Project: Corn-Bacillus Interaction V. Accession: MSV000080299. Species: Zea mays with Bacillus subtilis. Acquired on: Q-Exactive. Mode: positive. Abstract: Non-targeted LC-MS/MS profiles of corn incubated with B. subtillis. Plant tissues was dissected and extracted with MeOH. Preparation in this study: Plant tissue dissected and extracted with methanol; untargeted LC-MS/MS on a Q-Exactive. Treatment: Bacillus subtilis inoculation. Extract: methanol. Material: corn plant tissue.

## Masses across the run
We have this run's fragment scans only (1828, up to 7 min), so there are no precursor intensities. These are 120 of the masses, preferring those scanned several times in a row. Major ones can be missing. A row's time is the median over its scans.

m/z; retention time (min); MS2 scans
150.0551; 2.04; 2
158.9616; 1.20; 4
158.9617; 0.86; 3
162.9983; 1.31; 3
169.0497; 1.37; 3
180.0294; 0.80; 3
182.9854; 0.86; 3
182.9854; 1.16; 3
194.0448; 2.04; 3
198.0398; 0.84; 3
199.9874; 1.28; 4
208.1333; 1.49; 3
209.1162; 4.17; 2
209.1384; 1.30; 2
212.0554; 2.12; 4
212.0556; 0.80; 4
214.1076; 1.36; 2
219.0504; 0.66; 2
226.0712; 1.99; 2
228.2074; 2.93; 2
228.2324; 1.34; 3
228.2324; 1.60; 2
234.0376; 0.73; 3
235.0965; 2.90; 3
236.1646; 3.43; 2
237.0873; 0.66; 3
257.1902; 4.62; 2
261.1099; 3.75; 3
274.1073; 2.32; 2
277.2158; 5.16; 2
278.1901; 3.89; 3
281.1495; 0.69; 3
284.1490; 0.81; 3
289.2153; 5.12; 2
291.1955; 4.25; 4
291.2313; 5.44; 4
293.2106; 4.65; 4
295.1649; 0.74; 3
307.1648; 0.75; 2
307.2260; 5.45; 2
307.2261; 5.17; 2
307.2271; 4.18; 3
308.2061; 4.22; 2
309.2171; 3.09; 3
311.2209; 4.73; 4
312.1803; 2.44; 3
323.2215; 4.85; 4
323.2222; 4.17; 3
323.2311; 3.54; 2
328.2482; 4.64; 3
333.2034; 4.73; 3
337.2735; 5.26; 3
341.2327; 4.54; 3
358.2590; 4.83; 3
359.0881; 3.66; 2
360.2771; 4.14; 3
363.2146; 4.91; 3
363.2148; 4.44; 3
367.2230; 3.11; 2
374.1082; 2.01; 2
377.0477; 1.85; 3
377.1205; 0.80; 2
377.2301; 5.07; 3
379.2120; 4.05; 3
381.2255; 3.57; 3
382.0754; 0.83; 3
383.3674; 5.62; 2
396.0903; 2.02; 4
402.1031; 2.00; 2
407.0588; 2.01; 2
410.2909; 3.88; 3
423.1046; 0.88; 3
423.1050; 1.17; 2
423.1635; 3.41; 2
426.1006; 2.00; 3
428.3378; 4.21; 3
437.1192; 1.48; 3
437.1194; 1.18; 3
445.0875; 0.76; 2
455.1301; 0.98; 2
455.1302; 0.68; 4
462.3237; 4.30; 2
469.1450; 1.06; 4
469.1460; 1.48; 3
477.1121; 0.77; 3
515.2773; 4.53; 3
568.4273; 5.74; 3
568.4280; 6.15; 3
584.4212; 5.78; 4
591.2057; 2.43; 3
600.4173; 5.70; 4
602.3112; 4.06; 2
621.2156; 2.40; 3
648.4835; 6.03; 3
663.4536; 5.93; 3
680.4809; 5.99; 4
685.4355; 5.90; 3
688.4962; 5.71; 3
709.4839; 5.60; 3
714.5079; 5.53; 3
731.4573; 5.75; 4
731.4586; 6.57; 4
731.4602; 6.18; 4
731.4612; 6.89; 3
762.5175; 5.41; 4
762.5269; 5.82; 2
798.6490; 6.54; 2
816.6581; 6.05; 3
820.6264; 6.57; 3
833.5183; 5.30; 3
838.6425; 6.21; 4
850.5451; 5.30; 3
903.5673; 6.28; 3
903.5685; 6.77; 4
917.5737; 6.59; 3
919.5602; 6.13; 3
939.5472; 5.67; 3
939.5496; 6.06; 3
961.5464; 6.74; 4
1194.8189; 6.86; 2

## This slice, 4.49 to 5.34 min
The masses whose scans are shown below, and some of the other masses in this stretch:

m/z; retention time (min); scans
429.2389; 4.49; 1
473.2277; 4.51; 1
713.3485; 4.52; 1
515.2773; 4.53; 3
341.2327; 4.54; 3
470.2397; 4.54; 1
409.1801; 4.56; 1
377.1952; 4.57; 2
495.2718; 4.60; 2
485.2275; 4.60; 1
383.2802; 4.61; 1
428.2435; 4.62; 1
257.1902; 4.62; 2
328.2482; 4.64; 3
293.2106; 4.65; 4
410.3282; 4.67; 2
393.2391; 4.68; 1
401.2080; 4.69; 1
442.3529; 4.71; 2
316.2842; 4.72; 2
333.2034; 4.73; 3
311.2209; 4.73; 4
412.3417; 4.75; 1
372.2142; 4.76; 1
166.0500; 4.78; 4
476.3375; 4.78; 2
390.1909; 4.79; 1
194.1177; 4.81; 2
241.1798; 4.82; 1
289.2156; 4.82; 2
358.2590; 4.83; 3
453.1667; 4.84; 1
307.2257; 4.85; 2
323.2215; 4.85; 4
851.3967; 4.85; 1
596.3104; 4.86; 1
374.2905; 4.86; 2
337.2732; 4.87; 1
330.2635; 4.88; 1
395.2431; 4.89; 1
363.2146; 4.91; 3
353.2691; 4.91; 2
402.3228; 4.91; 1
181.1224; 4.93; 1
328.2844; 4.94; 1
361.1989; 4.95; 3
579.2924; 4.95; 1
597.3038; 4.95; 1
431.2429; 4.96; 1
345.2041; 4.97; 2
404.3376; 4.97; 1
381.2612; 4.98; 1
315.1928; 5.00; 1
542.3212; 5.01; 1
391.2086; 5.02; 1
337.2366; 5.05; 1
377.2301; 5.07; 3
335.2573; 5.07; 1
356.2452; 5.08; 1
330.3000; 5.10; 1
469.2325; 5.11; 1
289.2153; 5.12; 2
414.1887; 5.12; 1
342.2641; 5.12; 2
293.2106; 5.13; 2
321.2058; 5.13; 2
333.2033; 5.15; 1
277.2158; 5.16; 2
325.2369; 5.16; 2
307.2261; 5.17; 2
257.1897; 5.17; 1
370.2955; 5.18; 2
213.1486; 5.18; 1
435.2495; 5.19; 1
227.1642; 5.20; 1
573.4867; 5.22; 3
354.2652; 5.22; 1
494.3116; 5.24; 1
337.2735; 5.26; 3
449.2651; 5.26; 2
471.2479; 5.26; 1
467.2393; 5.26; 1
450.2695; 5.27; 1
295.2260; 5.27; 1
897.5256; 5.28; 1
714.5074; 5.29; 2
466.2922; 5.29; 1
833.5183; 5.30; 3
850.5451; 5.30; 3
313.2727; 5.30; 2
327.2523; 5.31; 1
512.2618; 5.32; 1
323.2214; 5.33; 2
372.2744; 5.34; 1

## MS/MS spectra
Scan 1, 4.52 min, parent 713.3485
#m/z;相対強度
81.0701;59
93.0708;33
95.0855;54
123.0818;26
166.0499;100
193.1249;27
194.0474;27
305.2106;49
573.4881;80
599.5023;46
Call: Small ions: 95.0855 C7H11+, 93.0708 C7H9+, 81.0701 C6H9+.

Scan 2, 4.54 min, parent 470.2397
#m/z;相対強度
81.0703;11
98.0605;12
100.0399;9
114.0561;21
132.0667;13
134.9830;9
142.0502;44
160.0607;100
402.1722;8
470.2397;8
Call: Tentative composition C23H36NO9+. Estimated probability 0.80.
Assigned peaks:
470.2397 precursor
160.0607 C6H10NO4+
142.0502 C6H8NO3+
100.0399 C4H6NO2+
98.0605 C5H8NO+
81.0703 C6H9+

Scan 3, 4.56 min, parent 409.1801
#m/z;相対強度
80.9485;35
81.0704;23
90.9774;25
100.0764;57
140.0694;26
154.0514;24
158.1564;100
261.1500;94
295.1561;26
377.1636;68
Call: Small ions: 100.0764 C5H10NO+, 81.0704 C6H9+.

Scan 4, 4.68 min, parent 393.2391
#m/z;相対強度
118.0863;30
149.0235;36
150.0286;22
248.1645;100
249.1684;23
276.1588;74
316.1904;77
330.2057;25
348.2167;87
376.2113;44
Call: Tentative composition C21H33N2O5+. Estimated probability 0.82.
Assigned peaks:
376.2113 C21H30NO5+ (NH3 lost)
348.2167 C20H30NO4+ (CH3NO lost)
330.2057 C20H28NO3+ (CH5NO2 lost)
316.1904 C19H26NO3+ (C2H7NO2 lost)
276.1588 C16H22NO3+
248.1645 C15H22NO2+
149.0235 C8H5O3+
118.0863 C5H12NO2+
Chance of each structure for C21H29NO5 [M+NH4]+:
CC(=O)OC1CCC2(C)C(=CCC3C4CC(=O)N(O)C(=O)C4(C)CCC32)C1, p=0.14
something else, p=0.86

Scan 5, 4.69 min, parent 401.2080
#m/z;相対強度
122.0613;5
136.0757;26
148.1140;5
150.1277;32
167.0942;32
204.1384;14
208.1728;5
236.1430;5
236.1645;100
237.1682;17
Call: Tentative composition C22H29N2O5+. Estimated probability 0.65.
Assigned peaks:
236.1645 C14H22NO2+
236.1430 C17H18N+
204.1384 C13H18NO+
167.0942 C9H13NO2+•
150.1277 C10H16N+
136.0757 C8H10NO+

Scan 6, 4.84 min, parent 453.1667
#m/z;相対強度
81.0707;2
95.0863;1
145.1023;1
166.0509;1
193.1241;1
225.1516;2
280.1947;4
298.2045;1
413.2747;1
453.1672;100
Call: Small ions: 95.0863 C7H11+, 81.0707 C6H9+.

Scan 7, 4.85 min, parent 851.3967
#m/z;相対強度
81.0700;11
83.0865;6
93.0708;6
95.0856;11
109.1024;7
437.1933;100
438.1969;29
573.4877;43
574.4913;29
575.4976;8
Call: Tentative composition C48H60NaO12+. A better scan would help confirm this. Estimated probability 0.77.
Assigned peaks:
437.1933 C24H30NaO6+
95.0856 C7H11+
93.0708 C7H9+
83.0865 C6H11+
81.0700 C6H9+

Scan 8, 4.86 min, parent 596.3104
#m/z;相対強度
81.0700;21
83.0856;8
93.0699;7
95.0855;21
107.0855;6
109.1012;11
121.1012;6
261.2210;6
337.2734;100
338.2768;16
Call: Tentatively the lipid SQMG 18:3 (C27H46O11S, [M+NH4]+). Estimated probability 0.53.
Assigned peaks:
337.2734 C21H37O3+
261.2210 C18H29O+
121.1012 C9H13+
109.1012 C8H13+
107.0855 C8H11+
95.0855 C7H11+
93.0699 C7H9+
83.0856 C6H11+
81.0700 C6H9+

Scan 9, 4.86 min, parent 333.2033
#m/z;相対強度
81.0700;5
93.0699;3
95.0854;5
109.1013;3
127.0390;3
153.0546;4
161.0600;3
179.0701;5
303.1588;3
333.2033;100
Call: Tentative composition C18H30NaO4+. Estimated probability 0.57.
Assigned peaks:
333.2033 precursor
179.0701 C10H11O3+
161.0600 C10H9O2+
153.0546 C8H9O3+
127.0390 C6H7O3+
109.1013 C8H13+
95.0854 C7H11+
93.0699 C7H9+
81.0700 C6H9+

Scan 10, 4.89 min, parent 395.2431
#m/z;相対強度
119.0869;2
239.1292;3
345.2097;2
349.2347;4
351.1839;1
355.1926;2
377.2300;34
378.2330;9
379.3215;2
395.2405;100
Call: Tentative composition C20H36NaO6+. Estimated probability 0.51.
Assigned peaks:
395.2405 precursor
377.2300 C20H34NaO5+ (H2O lost)
349.2347 C19H34NaO4+ (CH2O2 lost)
239.1292 C13H19O4+
Chance of each structure for C20H36O6 [M+Na]+:
13,14-Dihydro-19R-hydroxy-PGE1, CC(O)CCCC(O)CCC1C(O)CC(=O)C1CCCCCCC(=O)O, p=0.06
TXB1, CCCCCC(O)C=CC1OC(O)CC(O)C1CCCCCCC(=O)O, p=0.04
something else, p=0.90

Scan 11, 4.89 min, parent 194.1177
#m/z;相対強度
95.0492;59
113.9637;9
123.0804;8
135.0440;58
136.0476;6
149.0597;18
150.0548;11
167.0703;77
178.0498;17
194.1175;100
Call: C11H16NO2+; most likely C11H15NO2 as [M+H]+. No structure assigned. Estimated probability 0.75.
Assigned peaks:
194.1175 precursor
150.0548 C8H8NO2+ (C3H8 lost)
149.0597 C9H9O2+ (C2H7N lost)
135.0440 C8H7O2+ (C3H9N lost)
123.0804 C8H11O+ (C3H5NO lost)
95.0492 C6H7O+ (C5H9NO lost)

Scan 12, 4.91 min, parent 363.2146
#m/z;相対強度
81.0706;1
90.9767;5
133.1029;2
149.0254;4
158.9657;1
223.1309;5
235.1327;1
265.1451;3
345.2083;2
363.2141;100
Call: The ion is C19H32NaO5+. A better scan would help confirm this.

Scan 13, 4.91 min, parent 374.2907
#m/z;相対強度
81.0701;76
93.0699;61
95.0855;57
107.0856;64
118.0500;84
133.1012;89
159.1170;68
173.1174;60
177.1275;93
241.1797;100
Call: Tentative composition C20H40NO5+. A better scan would help confirm this. Estimated probability 0.88.
Assigned peaks:
241.1797 C14H25O3+
177.1275 C12H17O+
173.1174 C9H17O3+
159.1170 C12H15+
133.1012 C10H13+
107.0856 C8H11+
95.0855 C7H11+
93.0699 C7H9+
81.0701 C6H9+

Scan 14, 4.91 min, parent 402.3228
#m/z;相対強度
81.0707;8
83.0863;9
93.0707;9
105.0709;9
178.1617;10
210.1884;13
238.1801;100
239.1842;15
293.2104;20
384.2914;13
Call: Small ions: 93.0707 C7H9+, 83.0863 C6H11+, 81.0707 C6H9+. Ranked ion formulas (unconfirmed): C22H44NO5+, score 0.18.

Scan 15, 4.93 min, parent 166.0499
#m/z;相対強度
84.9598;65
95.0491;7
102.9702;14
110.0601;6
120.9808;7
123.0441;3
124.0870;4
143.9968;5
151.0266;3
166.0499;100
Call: Probably not a sample metabolite as such: calcium adduct ion, CaC2H12N3O3+. Estimated probability 0.59.

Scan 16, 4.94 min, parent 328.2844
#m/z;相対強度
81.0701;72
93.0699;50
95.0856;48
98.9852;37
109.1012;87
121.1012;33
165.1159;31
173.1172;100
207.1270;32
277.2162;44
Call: Tentative composition C19H38NO3+. A better scan would help confirm this. Estimated probability 0.88.
Assigned peaks:
173.1172 C9H17O3+
121.1012 C9H13+
109.1012 C8H13+
95.0856 C7H11+
93.0699 C7H9+
81.0701 C6H9+

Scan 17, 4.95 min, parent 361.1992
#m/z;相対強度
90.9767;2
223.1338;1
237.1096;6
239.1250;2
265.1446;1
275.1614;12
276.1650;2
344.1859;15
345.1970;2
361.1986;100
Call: Tentative composition C19H30NaO5+. A better scan would help confirm this.

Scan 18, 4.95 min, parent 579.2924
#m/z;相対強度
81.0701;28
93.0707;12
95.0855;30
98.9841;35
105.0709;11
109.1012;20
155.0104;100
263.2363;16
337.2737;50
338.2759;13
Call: Tentative composition C27H48O11P+. Estimated probability 0.81. Class: Glycerophospholipids.
Assigned peaks:
337.2737 C21H37O3+
263.2363 C18H31O+
155.0104 C3H8O5P+
109.1012 C8H13+
105.0709 C8H9+
98.9841 H4O4P+
95.0855 C7H11+
93.0707 C7H9+
81.0701 C6H9+

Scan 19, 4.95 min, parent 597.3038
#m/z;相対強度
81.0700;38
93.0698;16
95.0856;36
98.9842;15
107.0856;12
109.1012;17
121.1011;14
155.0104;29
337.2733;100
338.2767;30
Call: Tentatively the lipid LPI 18:2 (C27H49O12P, [M+H]+). Estimated probability 0.64.
Assigned peaks:
337.2733 C21H37O3+
155.0104 C3H8O5P+
121.1011 C9H13+
109.1012 C8H13+
107.0856 C8H11+
98.9842 H4O4P+
95.0856 C7H11+
93.0698 C7H9+
81.0700 C6H9+

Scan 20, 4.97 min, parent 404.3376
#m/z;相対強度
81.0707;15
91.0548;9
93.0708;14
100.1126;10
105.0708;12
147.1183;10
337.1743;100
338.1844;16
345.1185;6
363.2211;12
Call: Small ions: 105.0708 C8H9+, 100.1126 C6H14N+, 93.0708 C7H9+, 91.0548 C7H7+, 81.0707 C6H9+.

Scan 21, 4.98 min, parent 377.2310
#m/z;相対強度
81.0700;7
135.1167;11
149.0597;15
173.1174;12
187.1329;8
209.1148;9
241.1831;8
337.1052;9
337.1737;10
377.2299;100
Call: Tentative composition C20H34NaO5+. A better scan would help confirm this. Estimated probability 0.71.
Assigned peaks:
377.2299 precursor
209.1148 C10H18NaO3+
187.1329 C10H19O3+
173.1174 C9H17O3+
149.0597 C9H9O2+
135.1167 C10H15+
81.0700 C6H9+

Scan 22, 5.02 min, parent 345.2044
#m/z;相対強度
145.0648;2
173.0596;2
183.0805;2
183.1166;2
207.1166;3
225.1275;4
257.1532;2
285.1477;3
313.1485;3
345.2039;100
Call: Tentative composition C19H30NaO4+. Another ion of the same compound would help confirm this. Estimated probability 0.84.
Assigned peaks:
345.2039 precursor
285.1477 C16H22NaO3+ (C3H8O lost)
257.1532 C17H21O2+
225.1275 C16H17O+
207.1166 C16H15+
183.1166 C14H15+
183.0805 C13H11O+
173.0596 C11H9O2+
145.0648 C10H9O+

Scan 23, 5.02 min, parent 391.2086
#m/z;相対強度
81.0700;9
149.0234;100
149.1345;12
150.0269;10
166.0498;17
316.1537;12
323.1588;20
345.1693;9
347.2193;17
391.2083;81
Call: Tentative composition C20H32NaO6+. Estimated probability 0.85.
Assigned peaks:
391.2083 precursor
347.2193 C19H32NaO4+ (CO2 lost)
345.1693 C18H26NaO5+ (C2H6O lost)
149.0234 C8H5O3+
81.0700 C6H9+

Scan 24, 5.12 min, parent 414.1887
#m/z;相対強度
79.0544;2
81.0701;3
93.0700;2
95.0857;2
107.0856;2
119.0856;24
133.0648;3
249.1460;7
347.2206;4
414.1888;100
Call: Tentative composition C21H29NNaO6+. Estimated probability 0.51.
Assigned peaks:
414.1888 precursor
249.1460 C13H22NaO3+
133.0648 C9H9O+
119.0856 C9H11+
107.0856 C8H11+
95.0857 C7H11+
93.0700 C7H9+
81.0701 C6H9+
79.0544 C6H7+

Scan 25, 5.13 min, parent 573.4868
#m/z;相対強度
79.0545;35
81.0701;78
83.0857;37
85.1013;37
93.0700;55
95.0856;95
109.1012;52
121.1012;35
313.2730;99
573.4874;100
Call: Tentative composition C37H65O4+.
Assigned peaks:
573.4874 precursor
313.2730 C19H37O3+
121.1012 C9H13+
109.1012 C8H13+
95.0856 C7H11+
93.0700 C7H9+
85.1013 C6H13+
83.0857 C6H11+
81.0701 C6H9+
79.0545 C6H7+

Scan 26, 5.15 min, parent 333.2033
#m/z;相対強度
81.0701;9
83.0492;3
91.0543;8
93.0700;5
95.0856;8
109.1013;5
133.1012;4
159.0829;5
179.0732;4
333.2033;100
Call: C18H30NaO4+; most likely C18H30O4 as [M+Na]+. No structure assigned. A better scan would help confirm this. Estimated probability 0.91.
Assigned peaks:
333.2033 precursor
133.1012 C10H13+
109.1013 C8H13+
95.0856 C7H11+
93.0700 C7H9+
91.0543 C7H7+
83.0492 C5H7O+
81.0701 C6H9+

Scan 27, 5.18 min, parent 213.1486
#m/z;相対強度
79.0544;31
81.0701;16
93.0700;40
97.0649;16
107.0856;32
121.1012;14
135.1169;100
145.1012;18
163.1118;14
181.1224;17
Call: C12H21O3+; most likely C12H20O3 as [M+H]+. No structure assigned. Estimated probability 0.82.
Assigned peaks:
181.1224 C11H17O2+ (CH4O lost)
163.1118 C11H15O+
145.1012 C11H13+
135.1169 C10H15+ (C2H6O3 lost)
121.1012 C9H13+ (C3H8O3 lost)
107.0856 C8H11+
97.0649 C6H9O+
93.0700 C7H9+
81.0701 C6H9+
79.0544 C6H7+

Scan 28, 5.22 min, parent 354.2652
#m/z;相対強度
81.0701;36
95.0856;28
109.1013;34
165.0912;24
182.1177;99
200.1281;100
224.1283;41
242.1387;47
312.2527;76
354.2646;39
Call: The ion is C20H36NO4+. Estimated probability 1.00.
Assigned peaks:
354.2646 precursor
312.2527 C18H34NO3+ (C2H2O lost)
242.1387 C12H20NO4+
224.1283 C12H18NO3+
200.1281 C10H18NO3+
182.1177 C10H16NO2+
165.0912 C10H13O2+
109.1013 C8H13+
95.0856 C7H11+
81.0701 C6H9+

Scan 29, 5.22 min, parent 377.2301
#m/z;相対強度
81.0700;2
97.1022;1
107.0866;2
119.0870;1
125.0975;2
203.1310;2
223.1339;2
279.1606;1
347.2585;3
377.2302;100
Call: Tentative composition C20H34NaO5+. A better scan would help confirm this.

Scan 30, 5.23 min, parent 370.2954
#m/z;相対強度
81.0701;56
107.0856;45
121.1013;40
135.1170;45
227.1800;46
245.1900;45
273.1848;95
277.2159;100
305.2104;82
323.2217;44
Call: The ion is C21H40NO4+. Estimated probability 0.95.
Assigned peaks:
277.2159 C18H29O2+
135.1170 C10H15+
121.1013 C9H13+
107.0856 C8H11+
81.0701 C6H9+

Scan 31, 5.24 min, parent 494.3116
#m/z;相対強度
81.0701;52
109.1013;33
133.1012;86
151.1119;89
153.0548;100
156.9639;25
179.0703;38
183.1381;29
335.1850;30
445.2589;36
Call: C27H44NO7+; most likely C27H40O7 as [M+NH4]+. No structure assigned. Estimated probability 0.89.
Assigned peaks:
445.2589 C26H37O6+
335.1850 C19H27O5+
183.1381 C11H19O2+
179.0703 C10H11O3+
153.0548 C8H9O3+
151.1119 C10H15O+
133.1012 C10H13+
109.1013 C8H13+
81.0701 C6H9+

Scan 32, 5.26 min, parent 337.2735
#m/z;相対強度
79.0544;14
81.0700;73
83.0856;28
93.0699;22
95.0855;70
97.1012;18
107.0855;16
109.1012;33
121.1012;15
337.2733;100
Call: Tentatively the lipid MG 18:2 (C21H38O4, [M+H-H2O]+). Estimated probability 0.58.
Assigned peaks:
337.2733 precursor
121.1012 C9H13+
109.1012 C8H13+
107.0855 C8H11+
97.1012 C7H13+
95.0855 C7H11+
93.0699 C7H9+
83.0856 C6H11+
81.0700 C6H9+
79.0544 C6H7+

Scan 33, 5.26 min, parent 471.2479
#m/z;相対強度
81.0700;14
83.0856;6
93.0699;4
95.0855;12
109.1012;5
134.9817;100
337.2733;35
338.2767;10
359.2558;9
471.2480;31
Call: C22H41NaO7P+; most likely C22H41O7P as [M+Na]+. No structure assigned. Estimated probability 0.94.
Assigned peaks:
471.2480 precursor
359.2558 C21H36NaO3+
134.9817 CH5NaO4P+
109.1012 C8H13+
95.0855 C7H11+
83.0856 C6H11+
81.0700 C6H9+
Chance of each structure for C22H41O7P [M+Na]+:
CCCCCC=CCC=CCCCCCCCC(=O)OCC(O)COP(=O)(O)OC, p=0.43
CCCCCC=CCC=CCCCCCCCC(=O)OC(CO)COP(=O)(O)OC (in silico), p=0.06
something else, p=0.51

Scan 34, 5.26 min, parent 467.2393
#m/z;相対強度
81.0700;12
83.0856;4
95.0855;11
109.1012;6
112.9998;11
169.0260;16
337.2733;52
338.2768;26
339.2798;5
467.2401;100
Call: The ion is C26H36NaO6+. Another ion of the same compound would help confirm this.

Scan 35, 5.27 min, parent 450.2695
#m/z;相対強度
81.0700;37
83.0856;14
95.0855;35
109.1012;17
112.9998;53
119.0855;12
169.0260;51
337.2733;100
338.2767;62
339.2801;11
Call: Small ions: 119.0855 C9H11+, 109.1012 C8H13+, 95.0855 C7H11+, 83.0856 C6H11+, 81.0700 C6H9+.

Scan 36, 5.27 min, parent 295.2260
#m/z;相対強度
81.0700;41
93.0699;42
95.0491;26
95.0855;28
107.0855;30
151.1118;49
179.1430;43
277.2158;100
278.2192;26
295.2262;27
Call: The ion is C18H31O3+. Estimated probability 1.00.
Assigned peaks:
295.2262 precursor
277.2158 C18H29O2+ (H2O lost)
179.1430 C12H19O+
151.1118 C10H15O+
107.0855 C8H11+
95.0855 C7H11+
95.0491 C6H7O+
93.0699 C7H9+
81.0700 C6H9+

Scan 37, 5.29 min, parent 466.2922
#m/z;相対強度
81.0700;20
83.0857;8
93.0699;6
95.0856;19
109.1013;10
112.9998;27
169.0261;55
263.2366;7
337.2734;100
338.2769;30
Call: Comes out with scan 33, and together they fit one molecule, C22H41O7P, as [M+Na]+ there and [M+NH4]+ here. [M+NH4]+ of C22H41O7P; a weak lead is CCCCCC=CCC=CCCCCCCCC(=O)OCC(O)COP(=O)(O)OC or something close to it. Estimated probability 0.51.
Assigned peaks:
337.2734 C21H37O3+
263.2366 C18H31O+
169.0261 C4H10O5P+
112.9998 CH6O4P+
109.1013 C8H13+
95.0856 C7H11+
93.0699 C7H9+
83.0857 C6H11+
81.0700 C6H9+

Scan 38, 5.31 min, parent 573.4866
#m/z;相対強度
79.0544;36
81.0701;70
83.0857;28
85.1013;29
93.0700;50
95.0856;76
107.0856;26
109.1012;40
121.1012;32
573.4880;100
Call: Ranked ion formulas (unconfirmed): C37H65O4+, score 0.80. Assuming C37H65O4+: fragment formulas: 121.1012 C9H13+, 109.1012 C8H13+, 107.0856 C8H11+, 95.0856 C7H11+, 93.0700 C7H9+, 85.1013 C6H13+, 83.0857 C6H11+, 81.0701 C6H9+, 79.0544 C6H7+.

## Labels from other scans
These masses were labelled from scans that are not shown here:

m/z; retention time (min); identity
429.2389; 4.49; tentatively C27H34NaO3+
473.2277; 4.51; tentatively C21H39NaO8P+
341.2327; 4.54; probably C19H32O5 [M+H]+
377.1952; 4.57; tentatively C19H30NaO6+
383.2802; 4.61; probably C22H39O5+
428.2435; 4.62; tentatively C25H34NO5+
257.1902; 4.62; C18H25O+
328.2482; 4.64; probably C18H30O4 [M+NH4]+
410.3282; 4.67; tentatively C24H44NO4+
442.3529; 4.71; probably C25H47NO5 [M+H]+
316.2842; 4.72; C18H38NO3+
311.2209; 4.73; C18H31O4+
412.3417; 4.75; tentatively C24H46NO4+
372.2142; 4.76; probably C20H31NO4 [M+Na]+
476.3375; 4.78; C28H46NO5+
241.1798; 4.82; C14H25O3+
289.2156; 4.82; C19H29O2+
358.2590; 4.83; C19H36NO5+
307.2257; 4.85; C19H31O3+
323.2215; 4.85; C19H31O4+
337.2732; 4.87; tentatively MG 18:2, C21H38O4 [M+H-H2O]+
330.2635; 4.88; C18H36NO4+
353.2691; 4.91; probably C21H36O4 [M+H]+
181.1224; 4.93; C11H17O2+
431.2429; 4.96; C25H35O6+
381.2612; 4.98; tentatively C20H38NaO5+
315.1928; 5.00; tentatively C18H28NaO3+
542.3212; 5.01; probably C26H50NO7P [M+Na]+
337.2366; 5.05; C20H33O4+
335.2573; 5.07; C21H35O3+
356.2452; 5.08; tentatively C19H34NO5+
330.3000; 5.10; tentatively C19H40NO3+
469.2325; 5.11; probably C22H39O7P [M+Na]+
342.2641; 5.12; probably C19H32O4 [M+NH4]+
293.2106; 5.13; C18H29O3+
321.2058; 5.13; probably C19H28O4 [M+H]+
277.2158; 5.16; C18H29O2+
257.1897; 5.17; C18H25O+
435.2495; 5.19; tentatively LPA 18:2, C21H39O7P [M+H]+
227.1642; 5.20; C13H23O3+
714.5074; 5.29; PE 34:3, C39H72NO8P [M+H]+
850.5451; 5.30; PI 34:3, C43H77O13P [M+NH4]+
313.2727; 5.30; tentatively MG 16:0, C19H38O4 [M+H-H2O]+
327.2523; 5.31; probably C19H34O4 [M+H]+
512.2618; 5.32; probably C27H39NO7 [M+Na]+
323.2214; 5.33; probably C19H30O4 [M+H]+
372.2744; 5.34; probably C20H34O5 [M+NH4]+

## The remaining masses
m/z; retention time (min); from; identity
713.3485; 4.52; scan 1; unknown
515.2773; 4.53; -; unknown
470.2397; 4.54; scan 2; tentatively C23H36NO9+
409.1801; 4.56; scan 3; unknown
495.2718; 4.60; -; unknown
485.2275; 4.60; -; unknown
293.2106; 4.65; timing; probably [M+H-H2O]+ of the molecule that gives 328.2482 (C18H30O4)
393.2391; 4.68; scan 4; tentatively C21H33N2O5+
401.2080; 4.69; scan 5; tentatively C22H29N2O5+
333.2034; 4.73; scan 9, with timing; tentatively C18H30NaO4+, though it may just be [M+H-NH3]+ of the molecule that gives 372.2142 (C20H31NO4)
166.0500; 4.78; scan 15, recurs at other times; probably a calcium adduct ion (perhaps background, or a peak's tail)
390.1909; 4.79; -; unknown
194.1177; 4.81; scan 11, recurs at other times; probably C11H15NO2 [M+H]+ (perhaps background, or a peak's tail)
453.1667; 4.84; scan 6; unknown
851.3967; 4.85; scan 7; tentatively C48H60NaO12+
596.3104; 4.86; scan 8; tentatively SQMG 18:3, C27H46O11S [M+NH4]+
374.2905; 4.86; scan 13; tentatively C20H40NO5+
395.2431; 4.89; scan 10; tentatively C20H36NaO6+
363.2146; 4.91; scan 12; probably C19H32NaO5+
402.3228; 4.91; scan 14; unknown
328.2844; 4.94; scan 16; tentatively C19H38NO3+
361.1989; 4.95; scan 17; tentatively C19H30NaO5+
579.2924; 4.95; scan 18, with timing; probably [M+H-H2O]+ of the molecule that gives 597.3038 (tentatively LPI 18:2)
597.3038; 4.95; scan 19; tentatively LPI 18:2, C27H49O12P [M+H]+
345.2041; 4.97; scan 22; tentatively C19H30NaO4+
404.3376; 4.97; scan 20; unknown
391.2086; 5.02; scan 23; tentatively C20H32NaO6+
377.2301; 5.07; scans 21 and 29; tentatively C20H34NaO5+
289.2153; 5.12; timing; probably [M+H-2H2O]+ of the molecule that gives 342.2641 (C19H32O4)
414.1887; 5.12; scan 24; tentatively C21H29NNaO6+
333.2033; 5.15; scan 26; probably C18H30O4 [M+Na]+
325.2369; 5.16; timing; probably [M+H]+ of the molecule that gives 342.2641 (C19H32O4)
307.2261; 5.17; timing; probably [M+H-H2O]+ of the molecule that gives 342.2641 (C19H32O4)
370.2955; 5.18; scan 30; C21H40NO4+
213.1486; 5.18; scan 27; probably C12H20O3 [M+H]+
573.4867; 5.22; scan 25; tentatively C37H65O4+
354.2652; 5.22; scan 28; C20H36NO4+
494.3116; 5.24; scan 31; probably C27H40O7 [M+NH4]+
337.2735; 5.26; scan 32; tentatively MG 18:2, C21H38O4 [M+H-H2O]+
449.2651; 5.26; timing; probably [M+H]+ of the molecule that gives 466.2922 (tentatively CCCCCC=CCC=CCCCCCCCC(=O)OCC(O)COP(=O)(O)OC or an isomer)
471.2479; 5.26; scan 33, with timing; probably [M+Na]+ of the molecule that gives 466.2922 (tentatively CCCCCC=CCC=CCCCCCCCC(=O)OCC(O)COP(=O)(O)OC or an isomer)
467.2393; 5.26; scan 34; probably C26H36NaO6+
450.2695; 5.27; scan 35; unknown
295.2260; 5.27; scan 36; C18H31O3+
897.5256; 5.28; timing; probably [2M+H]+ of the molecule that gives 466.2922 (tentatively CCCCCC=CCC=CCCCCCCCC(=O)OCC(O)COP(=O)(O)OC or an isomer)
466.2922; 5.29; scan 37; tentatively CCCCCC=CCC=CCCCCCCCC(=O)OCC(O)COP(=O)(O)OC or an isomer, C22H41O7P [M+NH4]+
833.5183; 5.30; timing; probably [M+H]+ of the molecule that gives 850.5451 (PI 34:3)

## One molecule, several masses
- At 4.64 min, 2 masses probably come from one molecule, C18H30O4: 328.2482 [M+NH4]+ and 293.2106 [M+H-H2O]+.
- At 4.95 min, 2 masses probably come from one molecule, tentatively LPI 18:2 (C27H49O12P): 597.3038 [M+H]+ and 579.2924 [M+H-H2O]+.
- At 5.12 min, 4 masses probably come from one molecule, C19H32O4: 342.2641 [M+NH4]+, 325.2369 [M+H]+, 307.2261 [M+H-H2O]+ and 289.2153 [M+H-2H2O]+.
- At 5.29 min, 4 masses probably come from one molecule, tentatively CCCCCC=CCC=CCCCCCCCC(=O)OCC(O)COP(=O)(O)OC or an isomer (C22H41O7P): 466.2922 [M+NH4]+, 449.2651 [M+H]+, 471.2479 [M+Na]+ and 897.5256 [2M+H]+.
- At 5.30 min, 2 masses probably come from one molecule, PI 34:3 (C43H77O13P): 850.5451 [M+NH4]+ and 833.5183 [M+H]+.